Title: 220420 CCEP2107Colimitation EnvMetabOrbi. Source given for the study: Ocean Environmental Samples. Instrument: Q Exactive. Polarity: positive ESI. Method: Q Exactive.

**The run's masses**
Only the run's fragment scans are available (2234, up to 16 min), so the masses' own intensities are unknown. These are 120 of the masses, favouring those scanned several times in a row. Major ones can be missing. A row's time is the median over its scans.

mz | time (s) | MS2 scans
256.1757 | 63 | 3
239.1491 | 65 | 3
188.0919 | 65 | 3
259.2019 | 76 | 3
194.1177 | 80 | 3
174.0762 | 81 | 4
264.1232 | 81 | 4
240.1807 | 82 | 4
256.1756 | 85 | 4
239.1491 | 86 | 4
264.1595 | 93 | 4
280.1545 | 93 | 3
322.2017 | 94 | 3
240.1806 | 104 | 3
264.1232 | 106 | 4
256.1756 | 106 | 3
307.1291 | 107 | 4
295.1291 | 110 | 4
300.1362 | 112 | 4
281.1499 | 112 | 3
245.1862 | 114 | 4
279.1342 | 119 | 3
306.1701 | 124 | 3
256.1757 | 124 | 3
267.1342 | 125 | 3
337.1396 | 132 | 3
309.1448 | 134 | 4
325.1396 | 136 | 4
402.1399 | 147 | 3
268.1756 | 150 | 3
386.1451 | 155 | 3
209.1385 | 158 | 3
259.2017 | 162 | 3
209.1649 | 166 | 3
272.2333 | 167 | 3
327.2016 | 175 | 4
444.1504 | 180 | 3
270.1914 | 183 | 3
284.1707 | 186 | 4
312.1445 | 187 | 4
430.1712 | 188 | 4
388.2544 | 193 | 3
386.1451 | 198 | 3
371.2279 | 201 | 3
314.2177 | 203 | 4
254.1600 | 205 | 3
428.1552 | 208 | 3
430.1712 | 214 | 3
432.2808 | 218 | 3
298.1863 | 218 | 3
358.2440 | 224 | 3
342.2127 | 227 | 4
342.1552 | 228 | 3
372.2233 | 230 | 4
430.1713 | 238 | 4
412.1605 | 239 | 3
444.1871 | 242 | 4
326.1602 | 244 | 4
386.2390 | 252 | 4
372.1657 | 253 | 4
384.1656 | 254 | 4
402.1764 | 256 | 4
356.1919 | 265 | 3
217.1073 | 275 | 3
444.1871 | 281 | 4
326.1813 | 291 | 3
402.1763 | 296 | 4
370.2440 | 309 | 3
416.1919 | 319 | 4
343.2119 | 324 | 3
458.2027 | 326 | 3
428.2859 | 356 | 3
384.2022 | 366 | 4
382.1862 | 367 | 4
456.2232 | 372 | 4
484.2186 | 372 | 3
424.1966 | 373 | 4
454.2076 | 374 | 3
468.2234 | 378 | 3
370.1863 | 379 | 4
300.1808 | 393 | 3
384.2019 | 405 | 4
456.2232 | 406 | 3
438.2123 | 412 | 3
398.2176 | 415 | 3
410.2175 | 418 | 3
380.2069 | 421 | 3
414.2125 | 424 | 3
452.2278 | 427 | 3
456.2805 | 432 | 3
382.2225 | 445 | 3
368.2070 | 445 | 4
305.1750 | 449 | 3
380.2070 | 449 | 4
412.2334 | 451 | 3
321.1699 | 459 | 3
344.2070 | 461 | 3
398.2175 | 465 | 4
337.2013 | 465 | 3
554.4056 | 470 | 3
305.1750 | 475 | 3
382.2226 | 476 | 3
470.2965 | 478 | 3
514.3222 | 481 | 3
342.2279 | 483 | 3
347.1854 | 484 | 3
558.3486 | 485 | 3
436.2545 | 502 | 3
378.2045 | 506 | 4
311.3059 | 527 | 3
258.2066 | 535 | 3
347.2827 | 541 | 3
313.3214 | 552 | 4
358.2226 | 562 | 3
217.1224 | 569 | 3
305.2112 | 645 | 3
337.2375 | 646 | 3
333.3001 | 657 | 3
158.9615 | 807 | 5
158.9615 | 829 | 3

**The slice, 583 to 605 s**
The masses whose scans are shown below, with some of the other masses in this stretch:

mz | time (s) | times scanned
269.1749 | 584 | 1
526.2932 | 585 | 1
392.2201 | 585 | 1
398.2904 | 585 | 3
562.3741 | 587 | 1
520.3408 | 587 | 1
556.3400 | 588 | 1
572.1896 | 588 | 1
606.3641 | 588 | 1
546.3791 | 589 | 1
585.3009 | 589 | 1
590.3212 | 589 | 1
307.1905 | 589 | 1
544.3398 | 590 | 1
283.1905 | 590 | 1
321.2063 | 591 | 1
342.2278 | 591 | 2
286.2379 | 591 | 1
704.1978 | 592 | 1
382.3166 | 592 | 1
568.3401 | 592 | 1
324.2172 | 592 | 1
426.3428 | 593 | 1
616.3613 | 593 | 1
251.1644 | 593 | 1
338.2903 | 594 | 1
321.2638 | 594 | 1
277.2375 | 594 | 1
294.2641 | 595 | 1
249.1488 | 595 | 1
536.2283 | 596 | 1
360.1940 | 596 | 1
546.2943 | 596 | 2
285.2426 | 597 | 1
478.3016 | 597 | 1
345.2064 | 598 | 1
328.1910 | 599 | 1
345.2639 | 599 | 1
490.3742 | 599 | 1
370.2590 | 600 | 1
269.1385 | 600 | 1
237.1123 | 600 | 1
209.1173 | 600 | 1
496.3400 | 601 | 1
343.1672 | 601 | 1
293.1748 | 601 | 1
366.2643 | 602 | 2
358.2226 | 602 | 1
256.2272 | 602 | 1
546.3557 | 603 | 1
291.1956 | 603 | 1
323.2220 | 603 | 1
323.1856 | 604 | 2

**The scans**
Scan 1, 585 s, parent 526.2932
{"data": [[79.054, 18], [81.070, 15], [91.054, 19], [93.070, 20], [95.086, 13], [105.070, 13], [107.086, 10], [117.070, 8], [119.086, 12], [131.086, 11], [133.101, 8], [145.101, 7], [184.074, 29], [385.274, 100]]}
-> The ion is C27H45NO7P+. Estimated probability 0.99. Class: Glycerophospholipids.
Fragment ions: m/z 79.054 C6H7+; m/z 81.070 C6H9+; m/z 91.054 C7H7+; m/z 93.070 C7H9+; m/z 95.086 C7H11+; m/z 105.070 C8H9+; m/z 107.086 C8H11+; m/z 117.070 C9H9+; m/z 119.086 C9H11+; m/z 131.086 C10H11+; m/z 133.101 C10H13+; m/z 145.101 C11H13+; m/z 184.074 C5H15NO4P+; m/z 385.274 C25H37O3+

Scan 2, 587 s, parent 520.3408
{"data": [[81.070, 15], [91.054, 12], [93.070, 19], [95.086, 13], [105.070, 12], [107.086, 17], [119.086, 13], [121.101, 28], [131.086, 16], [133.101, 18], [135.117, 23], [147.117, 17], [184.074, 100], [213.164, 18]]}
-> lysophosphatidylcholine; LPC 18:2; C26H50NO7P; [M+H]+.
Fragment ions: m/z 81.070 C6H9+; m/z 91.054 C7H7+; m/z 93.070 C7H9+; m/z 95.086 C7H11+; m/z 105.070 C8H9+; m/z 107.086 C8H11+; m/z 119.086 C9H11+; m/z 121.101 C9H13+; m/z 131.086 C10H11+; m/z 133.101 C10H13+; m/z 135.117 C10H15+; m/z 147.117 C11H15+; m/z 184.074 C5H15NO4P+; m/z 213.164 C16H21+

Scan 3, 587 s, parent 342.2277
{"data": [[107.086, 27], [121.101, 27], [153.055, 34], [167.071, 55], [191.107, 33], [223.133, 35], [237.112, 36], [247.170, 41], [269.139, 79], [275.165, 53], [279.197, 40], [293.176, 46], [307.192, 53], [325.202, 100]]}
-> Likely formula C18H28O5 ([M+NH4]+, ion C18H32NO5+). Estimated probability 0.92.
Fragment ions: m/z 107.086 C8H11+; m/z 121.101 C9H13+; m/z 153.055 C8H9O3+; m/z 167.071 C9H11O3+; m/z 223.133 C13H19O3+; m/z 247.170 C16H23O2+; m/z 269.139 C14H21O5+ loss of C4H11N; m/z 275.165 C17H23O3+; m/z 293.176 C17H25O4+; m/z 325.202 C18H29O5+ loss of NH3

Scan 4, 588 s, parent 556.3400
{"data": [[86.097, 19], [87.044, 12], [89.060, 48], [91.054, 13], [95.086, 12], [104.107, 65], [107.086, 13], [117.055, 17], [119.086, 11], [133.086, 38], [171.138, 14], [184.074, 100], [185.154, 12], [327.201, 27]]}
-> lysophosphatidylcholine; LPC 21:5; C29H50NO7P; [M+H]+.
Fragment ions: m/z 86.097 C5H12N+; m/z 87.044 C4H7O2+; m/z 91.054 C7H7+; m/z 95.086 C7H11+; m/z 104.107 C5H14NO+; m/z 107.086 C8H11+; m/z 117.055 C5H9O3+; m/z 119.086 C9H11+; m/z 171.138 C10H19O2+; m/z 184.074 C5H15NO4P+; m/z 185.154 C11H21O2+

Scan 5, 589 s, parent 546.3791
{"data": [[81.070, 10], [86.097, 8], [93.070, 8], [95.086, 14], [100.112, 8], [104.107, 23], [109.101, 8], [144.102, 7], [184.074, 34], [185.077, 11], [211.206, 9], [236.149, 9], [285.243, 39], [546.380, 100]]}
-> Fragments are those of a lyso-DGTS or lyso-DGTA betaine lipid. Mass fits LDGTS 22:6, C32H51NO6, as [M+H]+.
Fragment ions: m/z 81.070 C6H9+; m/z 93.070 C7H9+; m/z 95.086 C7H11+; m/z 100.112 C6H14N+; m/z 109.101 C8H13+; m/z 144.102 C7H14NO2+; m/z 211.206 C14H27O+; m/z 236.149 C10H22NO5+; m/z 285.243 C17H33O3+; m/z 546.380 C32H52NO6+ (precursor)

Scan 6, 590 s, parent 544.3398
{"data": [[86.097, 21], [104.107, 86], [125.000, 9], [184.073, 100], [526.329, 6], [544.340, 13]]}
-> lysophosphatidylcholine; LPC 20:4; C28H50NO7P; [M+H]+.
Fragment ions: m/z 86.097 C5H12N+; m/z 104.107 C5H14NO+; m/z 125.000 C2H6O4P+; m/z 184.073 C5H15NO4P+; m/z 526.329 C28H49NO6P+ loss of H2O; m/z 544.340 C28H51NO7P+ (precursor)

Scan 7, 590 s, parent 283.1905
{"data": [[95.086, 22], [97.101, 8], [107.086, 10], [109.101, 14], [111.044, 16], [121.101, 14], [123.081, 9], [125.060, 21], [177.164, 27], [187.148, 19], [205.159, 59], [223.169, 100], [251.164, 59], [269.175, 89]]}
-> Likely formula C16H26O4 ([M+H]+, ion C16H27O4+). Estimated probability 0.97.
Fragment ions: m/z 95.086 C7H11+; m/z 97.101 C7H13+; m/z 107.086 C8H11+; m/z 109.101 C8H13+; m/z 111.044 C6H7O2+; m/z 121.101 C9H13+; m/z 123.081 C8H11O+; m/z 125.060 C7H9O2+; m/z 177.164 C13H21+; m/z 187.148 C14H19+; m/z 205.159 C14H21O+ loss of C2H6O3; m/z 223.169 C14H23O2+ loss of C2H4O2; m/z 251.164 C15H23O3+ loss of CH4O; m/z 269.175 C15H25O4+ loss of CH2

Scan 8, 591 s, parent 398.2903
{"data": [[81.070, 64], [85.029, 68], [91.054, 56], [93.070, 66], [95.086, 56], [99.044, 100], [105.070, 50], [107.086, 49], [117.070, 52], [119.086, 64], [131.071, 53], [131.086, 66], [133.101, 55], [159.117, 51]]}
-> The ion is C22H40NO5+. Estimated probability 1.00.
Fragment ions: m/z 81.070 C6H9+; m/z 85.029 C4H5O2+; m/z 91.054 C7H7+; m/z 93.070 C7H9+; m/z 95.086 C7H11+; m/z 99.044 C5H7O2+; m/z 105.070 C8H9+; m/z 107.086 C8H11+; m/z 117.070 C9H9+; m/z 119.086 C9H11+; m/z 131.071 C6H11O3+; m/z 131.086 C10H11+; m/z 133.101 C10H13+; m/z 159.117 C12H15+

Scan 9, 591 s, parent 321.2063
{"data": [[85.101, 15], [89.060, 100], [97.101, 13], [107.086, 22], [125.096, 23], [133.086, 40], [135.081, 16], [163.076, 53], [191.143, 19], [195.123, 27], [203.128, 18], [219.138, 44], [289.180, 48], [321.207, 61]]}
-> Likely formula C19H28O4 ([M+H]+, ion C19H29O4+). Estimated probability 0.85.
Fragment ions: m/z 85.101 C6H13+; m/z 97.101 C7H13+; m/z 107.086 C8H11+; m/z 125.096 C8H13O+; m/z 135.081 C9H11O+; m/z 163.076 C10H11O2+; m/z 191.143 C13H19O+; m/z 203.128 C10H19O4+; m/z 219.138 C14H19O2+; m/z 289.180 C18H25O3+ loss of CH4O; m/z 321.207 C19H29O4+ (precursor)

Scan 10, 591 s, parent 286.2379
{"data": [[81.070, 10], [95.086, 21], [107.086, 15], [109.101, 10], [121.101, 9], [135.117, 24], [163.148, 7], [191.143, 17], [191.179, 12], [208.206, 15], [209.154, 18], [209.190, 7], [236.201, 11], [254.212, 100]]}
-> The ion is C16H32NO3+. Estimated probability 1.00.
Fragment ions: m/z 81.070 C6H9+; m/z 95.086 C7H11+; m/z 107.086 C8H11+; m/z 109.101 C8H13+; m/z 121.101 C9H13+; m/z 135.117 C10H15+; m/z 191.143 C13H19O+; m/z 191.179 C14H23+; m/z 208.206 C14H26N+ loss of C2H6O3; m/z 209.154 C13H21O2+; m/z 209.190 C14H25O+ loss of C2H7NO2; m/z 236.201 C15H26NO+; m/z 254.212 C15H28NO2+ loss of CH4O

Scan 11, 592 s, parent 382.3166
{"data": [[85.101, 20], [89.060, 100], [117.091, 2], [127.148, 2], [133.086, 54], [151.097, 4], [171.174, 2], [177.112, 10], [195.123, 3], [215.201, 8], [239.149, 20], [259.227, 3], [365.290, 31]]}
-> Likely formula C19H40O6 ([M+NH4]+, ion C19H44NO6+). Estimated probability 1.00. Class: Organooxygen compounds.
Fragment ions: m/z 85.101 C6H13+; m/z 89.060 C4H9O2+; m/z 133.086 C6H13O3+; m/z 151.097 C6H15O4+; m/z 177.112 C8H17O4+; m/z 239.149 C10H23O6+; m/z 365.290 C19H41O6+ loss of NH3

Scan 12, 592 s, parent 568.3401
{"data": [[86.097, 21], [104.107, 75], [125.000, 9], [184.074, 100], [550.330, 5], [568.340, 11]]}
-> LPC 22:6, C30H50NO7P, [M+H]+; lysophosphatidylcholine by its class-specific fragments.
Fragment ions: m/z 86.097 C5H12N+; m/z 104.107 C5H14NO+; m/z 125.000 C2H6O4P+; m/z 184.074 C5H15NO4P+; m/z 550.330 C30H49NO6P+ loss of H2O; m/z 568.340 C30H51NO7P+ (precursor)

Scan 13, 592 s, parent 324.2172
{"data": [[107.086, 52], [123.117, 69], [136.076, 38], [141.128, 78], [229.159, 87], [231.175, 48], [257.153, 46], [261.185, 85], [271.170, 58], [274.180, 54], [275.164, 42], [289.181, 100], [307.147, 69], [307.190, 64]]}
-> Tentative composition C18H30NO4+. Estimated probability 0.86.
Fragment ions: m/z 107.086 C8H11+; m/z 123.117 C9H15+; m/z 141.128 C9H17O+; m/z 229.159 C16H21O+; m/z 231.175 C16H23O+ loss of C2H7NO3; m/z 257.153 C17H21O2+; m/z 261.185 C17H25O2+ loss of CH5NO2; m/z 271.170 C18H23O2+ loss of 2 H2O + NH3; m/z 274.180 C17H24NO2+; m/z 275.164 C17H23O3+; m/z 289.181 C18H25O3+ loss of H2O + NH3; m/z 307.190 C18H27O4+ loss of NH3

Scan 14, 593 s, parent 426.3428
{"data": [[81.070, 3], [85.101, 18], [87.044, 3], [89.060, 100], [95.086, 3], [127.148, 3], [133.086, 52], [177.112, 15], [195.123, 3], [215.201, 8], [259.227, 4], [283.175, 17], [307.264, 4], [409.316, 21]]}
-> Likely formula C21H44O7 ([M+NH4]+, ion C21H48NO7+). Estimated probability 0.99. Class: Organooxygen compounds.
Candidates for C21H44O7 [M+NH4]+, with the chance of each: CCCCCCCCCOCCOCCOCCOCCOCCOCCO, p=0.49; not listed, p=0.51
Fragment ions: m/z 85.101 C6H13+; m/z 89.060 C4H9O2+; m/z 133.086 C6H13O3+; m/z 177.112 C8H17O4+; m/z 215.201 C13H27O2+; m/z 283.175 C12H27O7+; m/z 409.316 C21H45O7+ loss of NH3

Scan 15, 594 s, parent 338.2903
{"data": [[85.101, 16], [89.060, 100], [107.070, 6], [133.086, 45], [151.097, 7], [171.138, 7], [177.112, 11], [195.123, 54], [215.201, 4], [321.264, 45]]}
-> Likely formula C17H36O5 ([M+NH4]+, ion C17H40NO5+). Estimated probability 1.00. Class: Organooxygen compounds.
Candidates for C17H36O5 [M+NH4]+, with the chance of each: 2-[2-[2-(2-nonoxyethoxy)ethoxy]ethoxy]ethanol, CCCCCCCCCOCCOCCOCCOCCO, p=0.34; 2-[2-[2-[2-(7-methyloctoxy)ethoxy]ethoxy]ethoxy]ethanol, CC(C)CCCCCCOCCOCCOCCOCCO, p=0.06; not listed, p=0.60
Fragment ions: m/z 85.101 C6H13+; m/z 107.070 C4H11O3+; m/z 151.097 C6H15O4+; m/z 171.138 C10H19O2+; m/z 195.123 C8H19O5+; m/z 321.264 C17H37O5+ loss of NH3

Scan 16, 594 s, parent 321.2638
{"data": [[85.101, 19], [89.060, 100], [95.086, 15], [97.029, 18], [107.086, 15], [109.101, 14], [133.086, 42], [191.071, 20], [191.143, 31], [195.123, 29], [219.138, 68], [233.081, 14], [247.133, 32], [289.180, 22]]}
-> Appears at about the same time as scan 15, and the two masses fit one molecule, C17H36O5, as [M+NH4]+ there and [M+H]+ here. So this ion is probably C17H37O5+.
Candidates for C17H36O5 [M+H]+, with the chance of each: 2-[2-[2-(2-nonoxyethoxy)ethoxy]ethoxy]ethanol, CCCCCCCCCOCCOCCOCCOCCO, p=0.19; not listed, p=0.81
Fragment ions: m/z 85.101 C6H13+; m/z 95.086 C7H11+; m/z 97.029 C5H5O2+; m/z 107.086 C8H11+; m/z 109.101 C8H13+; m/z 195.123 C8H19O5+

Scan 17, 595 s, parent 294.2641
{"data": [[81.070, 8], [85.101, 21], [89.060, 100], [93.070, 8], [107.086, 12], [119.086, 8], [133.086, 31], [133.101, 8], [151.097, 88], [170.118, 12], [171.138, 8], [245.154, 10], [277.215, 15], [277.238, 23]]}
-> Likely formula C15H32O4 ([M+NH4]+, ion C15H36NO4+). Estimated probability 0.93. Class: Organooxygen compounds.
Candidates for C15H32O4 [M+NH4]+, with the chance of each: 2-[2-(2-nonoxyethoxy)ethoxy]ethanol, CCCCCCCCCOCCOCCOCCO, p=0.45; 2-[2-[2-(7-methyloctoxy)ethoxy]ethoxy]ethanol, CC(C)CCCCCCOCCOCCOCCO, p=0.04; not listed, p=0.51
Fragment ions: m/z 81.070 C6H9+; m/z 85.101 C6H13+; m/z 93.070 C7H9+; m/z 107.086 C8H11+; m/z 119.086 C9H11+; m/z 133.101 C10H13+; m/z 151.097 C6H15O4+; m/z 277.238 C15H33O4+ loss of NH3

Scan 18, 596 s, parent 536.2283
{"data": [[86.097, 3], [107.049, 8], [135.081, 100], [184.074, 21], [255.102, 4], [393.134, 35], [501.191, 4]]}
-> Likely formula C30H30O8 ([M+NH4]+, ion C30H34NO8+). Estimated probability 0.97. Class: Benzene and substituted derivatives.
Fragment ions: m/z 107.049 C7H7O+; m/z 135.081 C9H11O+; m/z 393.134 C23H21O6+

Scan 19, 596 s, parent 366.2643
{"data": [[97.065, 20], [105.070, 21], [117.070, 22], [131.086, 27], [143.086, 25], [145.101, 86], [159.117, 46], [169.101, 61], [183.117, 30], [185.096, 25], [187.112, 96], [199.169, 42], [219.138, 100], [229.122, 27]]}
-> The ion is C21H36NO4+. Estimated probability 0.98.
Fragment ions: m/z 97.065 C6H9O+; m/z 105.070 C8H9+; m/z 117.070 C9H9+; m/z 131.086 C10H11+; m/z 143.086 C11H11+; m/z 145.101 C11H13+; m/z 159.117 C12H15+; m/z 169.101 C13H13+; m/z 183.117 C14H15+; m/z 185.096 C13H13O+; m/z 187.112 C13H15O+; m/z 199.169 C12H23O2+; m/z 219.138 C14H19O2+

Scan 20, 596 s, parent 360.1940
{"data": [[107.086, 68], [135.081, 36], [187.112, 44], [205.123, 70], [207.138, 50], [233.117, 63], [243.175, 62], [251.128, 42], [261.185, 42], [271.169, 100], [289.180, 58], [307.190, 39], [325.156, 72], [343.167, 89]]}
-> The ion is C18H31ClNO4+. Estimated probability 0.91.
Fragment ions: m/z 107.086 C8H11+; m/z 135.081 C9H11O+; m/z 187.112 C13H15O+; m/z 207.138 C13H19O2+; m/z 243.175 C17H23O+; m/z 261.185 C17H25O2+; m/z 325.156 C18H26ClO3+ loss of H2O + NH3; m/z 343.167 C18H28ClO4+ loss of NH3

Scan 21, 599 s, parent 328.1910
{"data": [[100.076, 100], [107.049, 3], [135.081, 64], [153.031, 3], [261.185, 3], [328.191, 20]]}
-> The ion is C20H26NO3+. Estimated probability 1.00. Class: Benzene and substituted derivatives.
Fragment ions: m/z 100.076 C5H10NO+; m/z 135.081 C9H11O+; m/z 328.191 C20H26NO3+ (precursor)

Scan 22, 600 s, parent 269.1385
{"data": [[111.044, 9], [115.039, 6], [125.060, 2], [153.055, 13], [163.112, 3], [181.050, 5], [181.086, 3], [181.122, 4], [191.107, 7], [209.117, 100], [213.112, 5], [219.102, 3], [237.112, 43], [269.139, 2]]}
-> The ion is C14H21O5+. Estimated probability 1.00.
Fragment ions: m/z 111.044 C6H7O2+; m/z 115.039 C5H7O3+; m/z 153.055 C8H9O3+; m/z 181.050 C9H9O4+ loss of C5H12O; m/z 181.122 C11H17O2+ loss of C3H4O3; m/z 191.107 C12H15O2+ loss of C2H6O3; m/z 209.117 C12H17O3+ loss of C2H4O2; m/z 213.112 C11H17O4+ loss of C3H4O; m/z 237.112 C13H17O4+ loss of CH4O; m/z 269.139 C14H21O5+ (precursor)

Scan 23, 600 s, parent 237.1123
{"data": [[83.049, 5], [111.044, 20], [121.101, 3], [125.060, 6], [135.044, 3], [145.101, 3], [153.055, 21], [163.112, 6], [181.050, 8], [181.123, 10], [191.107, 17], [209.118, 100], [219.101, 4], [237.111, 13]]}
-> The ion is C13H17O4+. Estimated probability 0.99.
Fragment ions: m/z 83.049 C5H7O+; m/z 111.044 C6H7O2+; m/z 125.060 C7H9O2+; m/z 153.055 C8H9O3+ loss of C5H8O; m/z 163.112 C11H15O+ loss of C2H2O3; m/z 181.050 C9H9O4+ loss of C4H8; m/z 181.123 C11H17O2+ loss of C2O2; m/z 191.107 C12H15O2+ loss of CH2O2; m/z 209.118 C12H17O3+ loss of CO; m/z 237.111 C13H17O4+ (precursor)

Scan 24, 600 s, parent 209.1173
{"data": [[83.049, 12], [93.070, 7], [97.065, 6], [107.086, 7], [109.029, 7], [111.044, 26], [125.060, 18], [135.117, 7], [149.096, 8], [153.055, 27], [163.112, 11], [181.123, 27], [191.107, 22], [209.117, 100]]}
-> The ion is C12H17O3+. Estimated probability 1.00.
Fragment ions: m/z 83.049 C5H7O+; m/z 93.070 C7H9+; m/z 97.065 C6H9O+; m/z 107.086 C8H11+; m/z 109.029 C6H5O2+; m/z 111.044 C6H7O2+ loss of C6H10O; m/z 125.060 C7H9O2+ loss of C5H8O; m/z 135.117 C10H15+ loss of C2H2O3; m/z 149.096 C10H13O+ loss of C2H4O2; m/z 153.055 C8H9O3+ loss of C4H8; m/z 163.112 C11H15O+ loss of CH2O2; m/z 181.123 C11H17O2+ loss of CO; m/z 191.107 C12H15O2+ loss of H2O; m/z 209.117 C12H17O3+ (precursor)

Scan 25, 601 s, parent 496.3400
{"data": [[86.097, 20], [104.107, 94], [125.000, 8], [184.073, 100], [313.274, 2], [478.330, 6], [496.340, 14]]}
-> Fragments are those of a lysophosphatidylcholine. Mass fits LPC 16:0, C24H50NO7P, as [M+H]+. The spectrum gives chain length, not branching or attachment site.
Fragment ions: m/z 86.097 C5H12N+; m/z 104.107 C5H14NO+; m/z 125.000 C2H6O4P+; m/z 184.073 C5H15NO4P+; m/z 478.330 C24H49NO6P+ loss of H2O; m/z 496.340 C24H51NO7P+ (precursor)

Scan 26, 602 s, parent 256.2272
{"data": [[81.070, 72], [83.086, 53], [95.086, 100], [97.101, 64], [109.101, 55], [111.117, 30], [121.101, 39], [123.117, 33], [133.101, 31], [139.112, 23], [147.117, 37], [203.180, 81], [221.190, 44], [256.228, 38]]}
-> The ion is C15H30NO2+. Estimated probability 0.99.
Fragment ions: m/z 81.070 C6H9+; m/z 83.086 C6H11+; m/z 95.086 C7H11+; m/z 97.101 C7H13+; m/z 109.101 C8H13+; m/z 111.117 C8H15+; m/z 121.101 C9H13+; m/z 123.117 C9H15+; m/z 133.101 C10H13+; m/z 139.112 C9H15O+; m/z 203.180 C15H23+ loss of 2 H2O + NH3; m/z 221.190 C15H25O+ loss of H2O + NH3; m/z 256.228 C15H30NO2+ (precursor)

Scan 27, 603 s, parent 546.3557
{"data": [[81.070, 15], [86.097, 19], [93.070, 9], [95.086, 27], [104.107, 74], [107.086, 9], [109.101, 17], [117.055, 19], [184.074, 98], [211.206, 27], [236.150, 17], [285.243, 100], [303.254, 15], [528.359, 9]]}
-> Fragments are those of a lysophosphatidylcholine. Mass fits LPC 20:3, C28H52NO7P, as [M+H]+. The chain is known only by its carbons and double bonds.
Fragment ions: m/z 81.070 C6H9+; m/z 86.097 C5H12N+; m/z 93.070 C7H9+; m/z 95.086 C7H11+; m/z 104.107 C5H14NO+; m/z 107.086 C8H11+; m/z 109.101 C8H13+; m/z 117.055 C5H9O3+; m/z 184.074 C5H15NO4P+; m/z 211.206 C14H27O+; m/z 285.243 C17H33O3+; m/z 303.254 C17H35O4+

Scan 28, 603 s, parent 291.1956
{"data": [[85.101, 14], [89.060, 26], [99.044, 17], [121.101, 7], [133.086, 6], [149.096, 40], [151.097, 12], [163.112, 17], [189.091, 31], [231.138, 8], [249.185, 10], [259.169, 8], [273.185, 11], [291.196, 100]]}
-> The ion is C18H27O3+. Estimated probability 1.00.
Fragment ions: m/z 85.101 C6H13+; m/z 99.044 C5H7O2+; m/z 121.101 C9H13+; m/z 149.096 C10H13O+; m/z 163.112 C11H15O+; m/z 189.091 C12H13O2+; m/z 231.138 C15H19O2+ loss of C3H8O; m/z 249.185 C16H25O2+ loss of C2H2O; m/z 259.169 C17H23O2+ loss of CH4O; m/z 273.185 C18H25O2+ loss of H2O; m/z 291.196 C18H27O3+ (precursor)

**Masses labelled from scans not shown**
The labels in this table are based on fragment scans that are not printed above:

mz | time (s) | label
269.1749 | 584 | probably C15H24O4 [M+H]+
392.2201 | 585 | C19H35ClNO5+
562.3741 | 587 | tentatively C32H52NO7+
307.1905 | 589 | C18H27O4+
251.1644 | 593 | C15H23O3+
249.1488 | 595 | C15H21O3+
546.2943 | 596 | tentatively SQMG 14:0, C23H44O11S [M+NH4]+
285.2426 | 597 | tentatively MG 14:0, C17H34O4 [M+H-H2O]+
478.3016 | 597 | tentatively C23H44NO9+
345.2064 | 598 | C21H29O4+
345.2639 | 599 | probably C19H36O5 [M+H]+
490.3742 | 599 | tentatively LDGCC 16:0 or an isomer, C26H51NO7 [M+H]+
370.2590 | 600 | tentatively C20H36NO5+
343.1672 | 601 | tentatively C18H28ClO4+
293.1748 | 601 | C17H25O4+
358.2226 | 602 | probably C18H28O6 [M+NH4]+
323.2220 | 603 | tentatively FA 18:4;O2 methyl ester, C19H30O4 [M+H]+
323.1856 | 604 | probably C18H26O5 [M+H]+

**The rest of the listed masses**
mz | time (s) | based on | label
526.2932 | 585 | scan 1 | C27H45NO7P+
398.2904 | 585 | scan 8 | C22H40NO5+
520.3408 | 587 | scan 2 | LPC 18:2, C26H50NO7P [M+H]+
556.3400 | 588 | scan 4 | LPC 21:5, C29H50NO7P [M+H]+
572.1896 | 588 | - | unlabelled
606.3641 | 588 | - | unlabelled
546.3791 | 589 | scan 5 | LDGTS 22:6, C32H51NO6 [M+H]+
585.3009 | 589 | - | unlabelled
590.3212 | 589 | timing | probably [M+Na]+ of the molecule that gives 568.3401 (LPC 22:6)
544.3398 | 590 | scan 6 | LPC 20:4, C28H50NO7P [M+H]+
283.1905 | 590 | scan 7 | probably C16H26O4 [M+H]+
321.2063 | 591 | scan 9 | probably C19H28O4 [M+H]+
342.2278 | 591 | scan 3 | probably C18H28O5 [M+NH4]+
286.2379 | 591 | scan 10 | C16H32NO3+
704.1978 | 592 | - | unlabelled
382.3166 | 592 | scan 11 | probably C19H40O6 [M+NH4]+
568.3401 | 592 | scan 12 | LPC 22:6, C30H50NO7P [M+H]+
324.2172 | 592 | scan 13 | tentatively C18H30NO4+
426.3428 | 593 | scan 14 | probably C21H44O7 [M+NH4]+
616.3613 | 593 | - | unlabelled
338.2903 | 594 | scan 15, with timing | probably [M+NH4]+ of the molecule that gives 321.2638 (C17H36O5)
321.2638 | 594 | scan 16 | probably C17H36O5 [M+H]+
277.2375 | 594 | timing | probably [M+H]+ of the molecule that gives 294.2641 (C15H32O4)
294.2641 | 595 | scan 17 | probably C15H32O4 [M+NH4]+
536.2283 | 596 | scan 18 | probably C30H30O8 [M+NH4]+
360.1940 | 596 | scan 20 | C18H31ClNO4+
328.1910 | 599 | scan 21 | C20H26NO3+
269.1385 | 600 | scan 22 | C14H21O5+
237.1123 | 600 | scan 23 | C13H17O4+
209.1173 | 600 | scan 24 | C12H17O3+
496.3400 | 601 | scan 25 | LPC 16:0, C24H50NO7P [M+H]+
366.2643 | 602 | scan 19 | C21H36NO4+
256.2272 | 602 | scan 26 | C15H30NO2+
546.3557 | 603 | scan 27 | LPC 20:3, C28H52NO7P [M+H]+
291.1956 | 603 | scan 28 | C18H27O3+

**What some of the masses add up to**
- At 592 s, 2 masses probably come from one molecule, LPC 22:6 (C30H50NO7P): 568.3401 [M+H]+ and 590.3212 [M+Na]+.
- At 594 s, 2 masses probably come from one molecule, C17H36O5: 321.2638 [M+H]+ and 338.2903 [M+NH4]+.
- At 595 s, 2 masses probably come from one molecule, C15H32O4: 294.2641 [M+NH4]+ and 277.2375 [M+H]+.